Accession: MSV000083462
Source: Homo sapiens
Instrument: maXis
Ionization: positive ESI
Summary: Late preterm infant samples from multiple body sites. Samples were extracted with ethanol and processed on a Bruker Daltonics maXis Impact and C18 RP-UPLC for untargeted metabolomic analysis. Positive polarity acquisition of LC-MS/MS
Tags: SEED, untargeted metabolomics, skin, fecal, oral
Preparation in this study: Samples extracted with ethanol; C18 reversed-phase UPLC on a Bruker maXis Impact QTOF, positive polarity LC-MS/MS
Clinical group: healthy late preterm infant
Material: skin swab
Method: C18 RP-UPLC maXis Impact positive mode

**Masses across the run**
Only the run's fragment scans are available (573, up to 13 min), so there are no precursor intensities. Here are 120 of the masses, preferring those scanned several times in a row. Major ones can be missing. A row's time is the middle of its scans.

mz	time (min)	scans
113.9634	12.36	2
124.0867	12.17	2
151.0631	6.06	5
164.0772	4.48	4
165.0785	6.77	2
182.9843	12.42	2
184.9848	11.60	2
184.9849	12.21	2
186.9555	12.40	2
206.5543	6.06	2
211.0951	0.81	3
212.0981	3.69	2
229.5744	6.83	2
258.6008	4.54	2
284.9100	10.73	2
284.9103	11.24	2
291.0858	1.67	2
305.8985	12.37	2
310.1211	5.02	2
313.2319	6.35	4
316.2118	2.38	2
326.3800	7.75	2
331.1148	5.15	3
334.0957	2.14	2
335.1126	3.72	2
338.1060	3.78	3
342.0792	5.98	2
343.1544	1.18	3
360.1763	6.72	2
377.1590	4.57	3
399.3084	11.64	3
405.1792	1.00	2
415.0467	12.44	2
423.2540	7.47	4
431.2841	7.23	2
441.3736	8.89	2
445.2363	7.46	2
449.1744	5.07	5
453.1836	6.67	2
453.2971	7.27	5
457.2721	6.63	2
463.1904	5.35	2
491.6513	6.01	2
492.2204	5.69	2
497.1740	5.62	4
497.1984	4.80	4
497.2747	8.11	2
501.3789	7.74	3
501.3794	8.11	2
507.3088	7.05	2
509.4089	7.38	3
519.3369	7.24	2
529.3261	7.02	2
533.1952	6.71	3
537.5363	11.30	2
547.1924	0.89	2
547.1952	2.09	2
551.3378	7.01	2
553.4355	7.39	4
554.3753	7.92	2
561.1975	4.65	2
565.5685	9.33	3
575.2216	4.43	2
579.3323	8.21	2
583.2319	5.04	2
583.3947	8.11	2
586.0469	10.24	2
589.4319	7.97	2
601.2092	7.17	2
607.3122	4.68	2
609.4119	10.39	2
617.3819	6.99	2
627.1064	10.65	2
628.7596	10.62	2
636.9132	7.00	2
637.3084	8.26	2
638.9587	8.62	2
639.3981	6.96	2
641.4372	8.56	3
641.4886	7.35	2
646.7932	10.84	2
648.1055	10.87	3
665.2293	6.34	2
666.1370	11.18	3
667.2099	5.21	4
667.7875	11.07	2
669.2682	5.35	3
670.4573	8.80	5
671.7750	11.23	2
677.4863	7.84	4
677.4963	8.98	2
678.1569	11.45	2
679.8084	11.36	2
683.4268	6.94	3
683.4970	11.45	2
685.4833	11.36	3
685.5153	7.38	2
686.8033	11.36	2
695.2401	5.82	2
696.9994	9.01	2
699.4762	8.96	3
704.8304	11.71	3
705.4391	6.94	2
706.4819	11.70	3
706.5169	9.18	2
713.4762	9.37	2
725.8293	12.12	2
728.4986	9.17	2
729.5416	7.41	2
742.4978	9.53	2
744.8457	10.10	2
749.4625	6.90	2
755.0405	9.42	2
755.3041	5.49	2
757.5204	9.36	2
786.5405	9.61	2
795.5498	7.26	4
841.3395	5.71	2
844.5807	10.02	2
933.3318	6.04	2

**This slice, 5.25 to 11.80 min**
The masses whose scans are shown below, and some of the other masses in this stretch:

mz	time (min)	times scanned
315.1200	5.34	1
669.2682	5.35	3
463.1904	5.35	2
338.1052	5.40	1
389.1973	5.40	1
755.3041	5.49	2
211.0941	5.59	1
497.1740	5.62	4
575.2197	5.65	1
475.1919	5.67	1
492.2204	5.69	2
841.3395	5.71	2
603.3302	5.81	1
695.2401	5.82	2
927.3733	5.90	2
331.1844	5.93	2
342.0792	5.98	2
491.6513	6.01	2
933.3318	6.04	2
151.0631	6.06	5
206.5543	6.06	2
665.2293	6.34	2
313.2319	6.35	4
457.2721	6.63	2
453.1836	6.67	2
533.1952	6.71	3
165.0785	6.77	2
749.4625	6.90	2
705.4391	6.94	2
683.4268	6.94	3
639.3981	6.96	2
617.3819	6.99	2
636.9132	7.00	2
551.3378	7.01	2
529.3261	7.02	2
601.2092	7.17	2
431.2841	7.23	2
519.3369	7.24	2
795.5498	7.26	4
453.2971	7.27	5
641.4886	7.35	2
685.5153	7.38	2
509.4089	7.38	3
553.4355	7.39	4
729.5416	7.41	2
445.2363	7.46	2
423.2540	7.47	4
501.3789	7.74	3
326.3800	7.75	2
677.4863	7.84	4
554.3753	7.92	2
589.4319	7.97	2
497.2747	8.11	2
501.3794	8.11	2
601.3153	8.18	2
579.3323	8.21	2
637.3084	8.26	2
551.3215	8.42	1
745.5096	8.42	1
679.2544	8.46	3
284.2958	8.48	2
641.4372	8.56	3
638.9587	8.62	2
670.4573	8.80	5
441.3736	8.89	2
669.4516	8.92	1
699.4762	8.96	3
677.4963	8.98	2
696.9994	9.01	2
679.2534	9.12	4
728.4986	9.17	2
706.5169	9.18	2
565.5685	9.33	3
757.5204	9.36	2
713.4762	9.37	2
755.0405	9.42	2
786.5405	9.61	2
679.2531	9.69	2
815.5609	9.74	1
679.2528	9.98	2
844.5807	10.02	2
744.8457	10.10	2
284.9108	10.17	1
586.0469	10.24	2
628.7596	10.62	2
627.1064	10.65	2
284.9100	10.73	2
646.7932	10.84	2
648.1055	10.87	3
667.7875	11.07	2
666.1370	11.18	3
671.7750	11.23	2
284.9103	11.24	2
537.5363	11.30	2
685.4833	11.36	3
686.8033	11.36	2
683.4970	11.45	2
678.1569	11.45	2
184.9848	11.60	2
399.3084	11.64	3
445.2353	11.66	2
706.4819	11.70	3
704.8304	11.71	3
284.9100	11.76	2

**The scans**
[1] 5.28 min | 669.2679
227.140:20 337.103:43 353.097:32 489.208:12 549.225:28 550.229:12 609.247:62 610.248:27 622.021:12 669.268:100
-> Ion formula probably C30H46NaO15+. This scan alone may not settle the call. (p = 0.69).
Annotated peaks: 227.140: C14H20NaO+; 489.208: C24H34NaO9+; 549.225: C24H37O14+; 609.247: C28H42NaO13+ loss of C2H4O2; 669.268: precursor

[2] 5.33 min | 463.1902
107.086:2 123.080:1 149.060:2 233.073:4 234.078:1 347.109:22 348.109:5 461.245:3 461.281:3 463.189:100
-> Ion C22H32NaO9+, likely [M+Na]+ of C22H32O9; structure open. (p = 0.87).
Annotated peaks: 107.086: C8H11+; 149.060: C9H9O2+; 347.109: C16H20NaO7+

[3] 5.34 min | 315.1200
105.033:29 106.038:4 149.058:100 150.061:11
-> Ion formula probably C18H19O5+. This scan alone may not settle the call. Some main peaks are unassigned, so the spectrum may be mixed.

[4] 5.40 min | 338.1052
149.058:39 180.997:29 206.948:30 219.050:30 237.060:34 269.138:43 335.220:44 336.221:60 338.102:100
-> Ion formula probably C18H18NaO5+. The selected precursor is its M+1 isotope peak.

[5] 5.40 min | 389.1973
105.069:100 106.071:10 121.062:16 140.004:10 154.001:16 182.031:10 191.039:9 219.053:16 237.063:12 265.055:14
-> Ion formula probably C22H29O6+. (p = 0.51).
Annotated peaks: 105.069: C8H9+

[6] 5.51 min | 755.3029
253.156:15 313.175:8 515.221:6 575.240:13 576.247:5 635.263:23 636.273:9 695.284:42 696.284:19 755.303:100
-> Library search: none. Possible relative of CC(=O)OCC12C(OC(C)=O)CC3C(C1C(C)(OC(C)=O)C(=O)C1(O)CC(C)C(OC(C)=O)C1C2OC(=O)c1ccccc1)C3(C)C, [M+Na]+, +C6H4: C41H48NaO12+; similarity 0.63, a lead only. No confident formula. Losses from the precursor: C2H4O2 to 695.284, C6H12O6 to 575.240.

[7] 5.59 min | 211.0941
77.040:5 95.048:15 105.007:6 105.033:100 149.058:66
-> Ion formula probably C11H15O4+. This scan alone may not settle the call. (p = 0.68).
Structure candidates for C11H14O4 [M+H]+, most likely first: 2-(2-Hydroxyethoxy)ethyl benzoate, O=C(OCCOCCO)c1ccccc1 (43%); something else (57%)
Annotated peaks: 77.040: C6H5+; 95.048: C6H7O+; 105.033: C7H5O+

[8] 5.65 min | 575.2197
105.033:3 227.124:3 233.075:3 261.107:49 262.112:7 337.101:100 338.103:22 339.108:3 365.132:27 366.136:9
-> Ion formula probably C31H36NaO9+. Some main peaks are unassigned, so the spectrum may be mixed.

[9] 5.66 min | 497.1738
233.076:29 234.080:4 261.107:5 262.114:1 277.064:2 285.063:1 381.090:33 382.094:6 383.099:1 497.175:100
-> The ion is C25H30NaO9+. This scan alone may not settle the call.

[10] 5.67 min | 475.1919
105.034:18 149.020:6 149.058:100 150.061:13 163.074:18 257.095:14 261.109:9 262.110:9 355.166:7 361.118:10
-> Ion C25H31O9+, likely [M+H]+ of C25H30O9; structure open. Another ion of the same compound would help confirm this. (p = 0.78).
Annotated peaks: 105.034: C7H5O+; 149.058: C9H9O2+; 163.074: C10H11O2+; 257.095: C19H13O+

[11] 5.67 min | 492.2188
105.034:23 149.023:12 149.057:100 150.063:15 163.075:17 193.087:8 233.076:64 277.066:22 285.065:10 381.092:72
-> Elutes with scan 10, and together they fit one molecule, C25H30O9, as [M+H]+ there and [M+NH4]+ here. So this ion is probably C25H34NO9+.

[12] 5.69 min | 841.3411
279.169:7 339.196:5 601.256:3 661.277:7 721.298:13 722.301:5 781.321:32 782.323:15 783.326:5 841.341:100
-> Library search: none. No confident formula. Losses from the precursor: C2H4O2 to 781.321, C6H12O6 to 661.277.

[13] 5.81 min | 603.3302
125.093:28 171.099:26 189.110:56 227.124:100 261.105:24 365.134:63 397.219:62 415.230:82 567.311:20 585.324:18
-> Ion formula probably C30H49O12+. The selected precursor is its M+2 isotope peak.

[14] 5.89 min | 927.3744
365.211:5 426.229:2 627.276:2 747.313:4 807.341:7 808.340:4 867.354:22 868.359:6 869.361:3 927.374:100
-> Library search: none. No confident formula. Losses from the precursor: C2H4O2 to 867.354, C6H12O6 to 747.313.

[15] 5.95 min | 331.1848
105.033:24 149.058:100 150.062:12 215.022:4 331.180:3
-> Tentatively 2-(2-heptoxyethoxy)ethyl benzoate, CCCCCCCOCCOCCOC(=O)c1ccccc1 (C18H28O4, [M+Na]+). (p = 0.57).
Structure candidates for C18H28O4 [M+Na]+, most likely first: 2-(2-heptoxyethoxy)ethyl benzoate, CCCCCCCOCCOCCOC(=O)c1ccccc1 (57%); something else (43%)

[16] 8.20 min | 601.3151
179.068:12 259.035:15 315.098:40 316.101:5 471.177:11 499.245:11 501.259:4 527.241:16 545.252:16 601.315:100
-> Ion C28H51NaO10P+, likely [M+Na]+ of C28H51O10P; structure open. This scan alone may not settle the call. (p = 0.79).
Annotated peaks: 179.068: C8H12NaO3+; 471.177: C20H33NaO9P+; 527.241: C24H41NaO9P+ loss of C4H10O; 545.252: C24H43NaO10P+ loss of C4H8; 601.315: precursor

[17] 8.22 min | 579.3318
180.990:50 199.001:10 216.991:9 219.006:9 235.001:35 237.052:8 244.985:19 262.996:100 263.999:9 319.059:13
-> Comes out with scan 16, and together they fit one molecule, C28H51O10P, as [M+Na]+ there and [M+H]+ here. The ion is then C28H52O10P+.
Structure candidates for C28H51O10P [M+H]+, most likely first: CCCCOC(=O)CC(C(=O)OCCCC)P(=O)(OCCCC)C(CC(=O)OCCCC)C(=O)OCCCC (in silico) (13%); something else (87%)
Annotated peaks: 180.990: C4H6O6P+; 216.991: C7H6O6P+; 244.985: C8H6O7P+

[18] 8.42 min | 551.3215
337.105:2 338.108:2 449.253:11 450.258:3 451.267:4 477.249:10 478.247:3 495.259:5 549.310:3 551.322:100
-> Ion formula probably C33H44FN2O4+. This scan alone may not settle the call. (p = 0.70).
Structure candidates for C33H43FN2O4 [M+H]+, most likely first: Cc1nc2c(cc(C3CCC(C)(C)CC3)n2C)c(-c2cc(F)c3c(c2C)CCCO3)c1C(OC(C)(C)C)C(=O)O (27%); something else (73%)
Annotated peaks: 449.253: C29H34FO3+; 477.249: C30H34FO4+ loss of C3H10N2

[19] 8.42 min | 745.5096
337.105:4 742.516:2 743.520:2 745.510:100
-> Ion C38H74NaO12+, likely [M+Na]+ of C38H74O12; structure open. Another ion of the same compound would help confirm this. (p = 0.89)

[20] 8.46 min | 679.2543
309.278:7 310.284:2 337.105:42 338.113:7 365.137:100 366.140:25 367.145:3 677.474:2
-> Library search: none. Formula candidates: C40H39O10+ 0.13.

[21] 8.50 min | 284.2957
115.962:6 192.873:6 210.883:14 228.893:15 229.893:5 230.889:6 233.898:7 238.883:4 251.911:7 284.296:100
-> Reads as inorganic or metal-containing ion. (p = 0.80)

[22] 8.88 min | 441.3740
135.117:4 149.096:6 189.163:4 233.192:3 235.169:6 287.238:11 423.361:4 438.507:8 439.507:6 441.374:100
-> Ion C30H49O2+, likely [M+H]+ of C30H48O2; structure open. This scan alone may not settle the call. (p = 0.71).
Structure candidates for C30H48O2 [M+H]+, most likely first: 11-oxo-alpha-amyrin, CC1CCC2(C)CCC3(C)C(=CC(=O)C4C5(C)CCC(O)C(C)(C)C5CCC43C)C2C1C (12%); 11-oxo-beta-amyrin, CC1(C)CCC2(C)CCC3(C)C(=CC(=O)C4C5(C)CCC(O)C(C)(C)C5CCC43C)C2C1 (10%); something else (78%)
Annotated peaks: 135.117: C10H15+; 149.096: C10H13O+; 189.163: C14H21+; 233.192: C16H25O+; 235.169: C15H23O2+; 287.238: C20H31O+; 423.361: C30H47O+ loss of H2O; 441.374: precursor

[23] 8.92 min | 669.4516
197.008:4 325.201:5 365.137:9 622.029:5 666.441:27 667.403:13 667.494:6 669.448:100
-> Ion formula probably C35H67NaO8P+. Another ion of the same compound would help confirm this.

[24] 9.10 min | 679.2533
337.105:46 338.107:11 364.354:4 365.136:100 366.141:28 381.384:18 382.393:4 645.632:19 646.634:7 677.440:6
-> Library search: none. No confident formula.

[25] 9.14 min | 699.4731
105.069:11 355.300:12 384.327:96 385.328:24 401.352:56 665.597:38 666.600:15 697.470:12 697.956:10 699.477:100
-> Tentatively the lipid PC 30:4 (C38H68NO8P, [M+H]+). The selected precursor is its M+1 isotope peak. (p = 0.61)

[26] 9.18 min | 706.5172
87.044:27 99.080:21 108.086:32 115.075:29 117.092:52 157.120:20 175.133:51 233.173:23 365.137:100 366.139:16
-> Ion formula probably C41H73NO6P+. Another ion of the same compound would help confirm this.

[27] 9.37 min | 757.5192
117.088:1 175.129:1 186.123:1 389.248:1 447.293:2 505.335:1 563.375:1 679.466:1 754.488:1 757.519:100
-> Ion formula probably C42H75N2NaO6P+. Another ion of the same compound would help confirm this.

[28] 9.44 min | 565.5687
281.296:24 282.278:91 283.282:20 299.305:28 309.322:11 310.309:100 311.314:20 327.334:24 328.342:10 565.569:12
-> [M+H]+ of C36H72N2O2; probably N-[2-(hexadecanoylamino)ethyl]octadecanamide, CCCCCCCCCCCCCCCCCC(=O)NCCNC(=O)CCCCCCCCCCCCCCC or a near isomer. (p = 0.73). Likely class: Fatty Acyls.
Annotated peaks: 281.296: C18H37N2+; 282.278: C18H36NO+; 299.305: C18H39N2O+; 310.309: C20H40NO+; 327.334: C20H43N2O+; 565.569: precursor

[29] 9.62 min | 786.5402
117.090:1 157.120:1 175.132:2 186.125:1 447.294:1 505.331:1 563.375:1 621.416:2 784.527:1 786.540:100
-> Ion formula probably C44H78NNaO7P+. Another ion of the same compound would help confirm this. (p = 0.79).
Annotated peaks: 117.090: C6H13O2+; 175.132: C9H19O3+; 186.125: C11H17NNa+; 786.540: precursor

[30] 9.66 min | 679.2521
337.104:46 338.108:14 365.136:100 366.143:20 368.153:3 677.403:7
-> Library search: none. Formula candidates: C40H39O10+ 0.11.

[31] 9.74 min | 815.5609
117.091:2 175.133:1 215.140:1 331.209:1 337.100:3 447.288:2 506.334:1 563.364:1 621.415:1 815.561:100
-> Ion formula probably C46H81NaO8P+. Another ion of the same compound would help confirm this. (p = 0.79).
Annotated peaks: 117.091: C6H13O2+; 175.133: C9H19O3+; 215.140: C13H20NaO+; 815.561: precursor

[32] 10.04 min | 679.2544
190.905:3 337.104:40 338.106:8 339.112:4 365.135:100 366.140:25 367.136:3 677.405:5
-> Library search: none. Formula candidates: C40H39O10+ 0.15.

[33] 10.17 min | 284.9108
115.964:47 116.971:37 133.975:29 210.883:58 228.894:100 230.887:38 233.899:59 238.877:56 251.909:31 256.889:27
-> Reads as inorganic or metal-containing ion. (p = 0.80)

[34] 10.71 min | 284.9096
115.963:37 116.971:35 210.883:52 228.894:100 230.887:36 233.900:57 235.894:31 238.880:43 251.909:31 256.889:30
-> Reads as inorganic or metal-containing ion. (p = 0.80)

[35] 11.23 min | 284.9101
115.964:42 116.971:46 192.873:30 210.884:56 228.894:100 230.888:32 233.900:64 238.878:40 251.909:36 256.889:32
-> Reads as inorganic or metal-containing ion. (p = 0.80)

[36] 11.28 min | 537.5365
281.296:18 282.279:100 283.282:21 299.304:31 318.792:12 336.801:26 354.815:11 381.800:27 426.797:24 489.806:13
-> [M+H]+ of C34H68N2O2; a weak lead is N-[2-(hexadecanoylamino)ethyl]hexadecanamide, CCCCCCCCCCCCCCCC(=O)NCCNC(=O)CCCCCCCCCCCCCCC or something close to it. (p = 0.65). Likely class: Fatty Acyls.
Annotated peaks: 281.296: C18H37N2+; 282.279: C18H36NO+; 299.304: C18H39N2O+

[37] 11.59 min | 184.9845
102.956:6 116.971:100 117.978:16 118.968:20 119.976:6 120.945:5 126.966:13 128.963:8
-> Reads as inorganic or metal-containing ion. (p = 0.80)

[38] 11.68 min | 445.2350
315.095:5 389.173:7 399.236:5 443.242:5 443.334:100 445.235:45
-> Ion formula probably C20H39NaO7P+. This scan alone may not settle the call. Some main peaks are unassigned, so the spectrum may be mixed.

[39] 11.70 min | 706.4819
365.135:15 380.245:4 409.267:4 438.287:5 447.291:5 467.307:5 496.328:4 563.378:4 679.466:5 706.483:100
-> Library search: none. Formula candidates: C40H69NO7P+ 0.18. Losses from the precursor: HCN to 679.466.

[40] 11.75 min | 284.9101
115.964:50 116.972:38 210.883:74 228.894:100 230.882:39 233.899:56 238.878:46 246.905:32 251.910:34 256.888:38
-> Reads as inorganic or metal-containing ion. (p = 0.80)

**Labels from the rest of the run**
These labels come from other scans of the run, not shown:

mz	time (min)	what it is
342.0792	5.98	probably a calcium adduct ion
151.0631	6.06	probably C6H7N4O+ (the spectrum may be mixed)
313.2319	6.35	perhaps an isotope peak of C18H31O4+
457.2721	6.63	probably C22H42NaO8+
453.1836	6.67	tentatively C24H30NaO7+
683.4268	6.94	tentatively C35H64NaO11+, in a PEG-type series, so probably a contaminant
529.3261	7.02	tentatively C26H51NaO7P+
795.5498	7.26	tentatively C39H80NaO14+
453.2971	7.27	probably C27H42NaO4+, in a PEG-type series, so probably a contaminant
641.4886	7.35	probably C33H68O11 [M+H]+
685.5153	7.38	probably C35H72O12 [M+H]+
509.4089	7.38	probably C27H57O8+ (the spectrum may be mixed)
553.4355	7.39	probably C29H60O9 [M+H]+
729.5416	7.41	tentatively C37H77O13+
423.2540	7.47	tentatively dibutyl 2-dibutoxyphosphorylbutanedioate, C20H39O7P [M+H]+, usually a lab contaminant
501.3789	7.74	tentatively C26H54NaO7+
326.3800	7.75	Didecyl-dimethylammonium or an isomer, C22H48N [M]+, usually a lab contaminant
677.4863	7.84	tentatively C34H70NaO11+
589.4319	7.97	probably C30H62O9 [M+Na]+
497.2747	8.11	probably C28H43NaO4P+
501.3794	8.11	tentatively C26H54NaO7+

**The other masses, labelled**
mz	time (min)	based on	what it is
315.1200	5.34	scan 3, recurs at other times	tentatively C18H19O5+ (the spectrum may be mixed) (perhaps background, or a peak's tail)
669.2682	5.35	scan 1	tentatively C30H46NaO15+
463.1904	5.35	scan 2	probably C22H32O9 [M+Na]+
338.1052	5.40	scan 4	perhaps an isotope peak of C18H18NaO5+
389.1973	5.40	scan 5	tentatively C22H29O6+
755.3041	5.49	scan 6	not assigned
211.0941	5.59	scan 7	tentatively C11H15O4+
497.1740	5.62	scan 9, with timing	probably [M+Na]+ of the molecule that gives 475.1919 (C25H30O9)
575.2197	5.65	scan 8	tentatively C31H36NaO9+ (the spectrum may be mixed)
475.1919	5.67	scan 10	probably C25H30O9 [M+H]+
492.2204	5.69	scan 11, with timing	probably [M+NH4]+ of the molecule that gives 475.1919 (C25H30O9)
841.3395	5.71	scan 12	not assigned
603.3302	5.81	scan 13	perhaps an isotope peak of C30H49O12+
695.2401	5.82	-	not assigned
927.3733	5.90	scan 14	not assigned
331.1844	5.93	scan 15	tentatively 2-(2-heptoxyethoxy)ethyl benzoate, C18H28O4 [M+Na]+, usually a lab contaminant
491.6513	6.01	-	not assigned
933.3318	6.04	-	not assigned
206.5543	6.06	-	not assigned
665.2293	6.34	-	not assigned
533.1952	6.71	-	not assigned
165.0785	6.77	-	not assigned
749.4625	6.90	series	likely a PEG-type polymer or detergent, in a series with steps of C2H4O
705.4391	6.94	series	likely a PEG-type polymer or detergent, in a series with steps of C2H4O
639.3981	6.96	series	likely a PEG-type polymer or detergent, in a series with steps of C2H4O
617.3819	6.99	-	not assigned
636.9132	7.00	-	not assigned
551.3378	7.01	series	likely a PEG-type polymer or detergent, in a series with steps of C2H4O
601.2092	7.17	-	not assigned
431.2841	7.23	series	likely a PEG-type polymer or detergent, in a series with steps of C2H4O
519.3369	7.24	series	likely a PEG-type polymer or detergent, in a series with steps of C2H4O
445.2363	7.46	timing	probably [M+Na]+ of the molecule that gives 423.2540 (tentatively dibutyl 2-dibutoxyphosphorylbutanedioate), usually a lab contaminant
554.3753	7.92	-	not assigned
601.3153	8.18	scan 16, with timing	probably [M+Na]+ of the molecule that gives 579.3323 (C28H51O10P)
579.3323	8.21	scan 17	probably C28H51O10P [M+H]+
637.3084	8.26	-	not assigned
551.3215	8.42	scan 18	tentatively C33H44FN2O4+
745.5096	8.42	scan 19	probably C38H74O12 [M+Na]+
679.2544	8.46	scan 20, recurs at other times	not assigned (perhaps background, or a peak's tail)
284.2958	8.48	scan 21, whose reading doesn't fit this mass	not assigned
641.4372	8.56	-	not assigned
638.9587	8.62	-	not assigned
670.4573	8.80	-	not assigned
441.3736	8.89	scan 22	probably C30H48O2 [M+H]+
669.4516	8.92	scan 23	tentatively C35H67NaO8P+
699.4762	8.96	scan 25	perhaps an isotope peak of C38H69NO8P+
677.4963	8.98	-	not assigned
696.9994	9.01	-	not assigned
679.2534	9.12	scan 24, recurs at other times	not assigned (perhaps background, or a peak's tail)
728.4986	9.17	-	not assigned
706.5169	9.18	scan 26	tentatively C41H73NO6P+
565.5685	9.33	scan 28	likely N-[2-(hexadecanoylamino)ethyl]octadecanamide or an isomer, C36H72N2O2 [M+H]+, usually a lab contaminant
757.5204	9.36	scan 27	tentatively C42H75N2NaO6P+
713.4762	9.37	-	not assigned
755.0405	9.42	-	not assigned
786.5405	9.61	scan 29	tentatively C44H78NNaO7P+
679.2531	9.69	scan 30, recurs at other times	not assigned (perhaps background, or a peak's tail)
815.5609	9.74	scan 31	tentatively C46H81NaO8P+
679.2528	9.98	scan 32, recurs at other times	not assigned (perhaps background, or a peak's tail)
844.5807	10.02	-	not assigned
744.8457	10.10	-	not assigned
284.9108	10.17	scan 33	probably an inorganic or metal-containing ion
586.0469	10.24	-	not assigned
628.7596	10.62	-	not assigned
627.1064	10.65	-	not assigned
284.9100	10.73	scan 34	probably an inorganic or metal-containing ion
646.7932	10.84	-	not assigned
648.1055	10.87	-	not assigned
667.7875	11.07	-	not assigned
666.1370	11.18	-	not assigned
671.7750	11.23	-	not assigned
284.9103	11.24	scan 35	probably an inorganic or metal-containing ion
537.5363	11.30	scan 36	tentatively N-[2-(hexadecanoylamino)ethyl]hexadecanamide or an isomer, C34H68N2O2 [M+H]+, usually a lab contaminant
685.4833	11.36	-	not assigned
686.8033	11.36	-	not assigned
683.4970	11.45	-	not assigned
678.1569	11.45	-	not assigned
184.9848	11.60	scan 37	probably an inorganic or metal-containing ion
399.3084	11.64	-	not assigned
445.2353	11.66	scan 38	tentatively C20H39NaO7P+ (the spectrum may be mixed)
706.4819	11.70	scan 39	not assigned
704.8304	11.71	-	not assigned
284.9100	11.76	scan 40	probably an inorganic or metal-containing ion

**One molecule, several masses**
- At 5.67 min, 3 masses probably come from one molecule, C25H30O9: 475.1919 [M+H]+, 497.1740 [M+Na]+ and 492.2204 [M+NH4]+.
- At 7.47 min, 2 masses probably come from one molecule, tentatively dibutyl 2-dibutoxyphosphorylbutanedioate (C20H39O7P), usually a lab contaminant: 423.2540 [M+H]+ and 445.2363 [M+Na]+.
- At 8.21 min, 2 masses probably come from one molecule, C28H51O10P: 579.3323 [M+H]+ and 601.3153 [M+Na]+.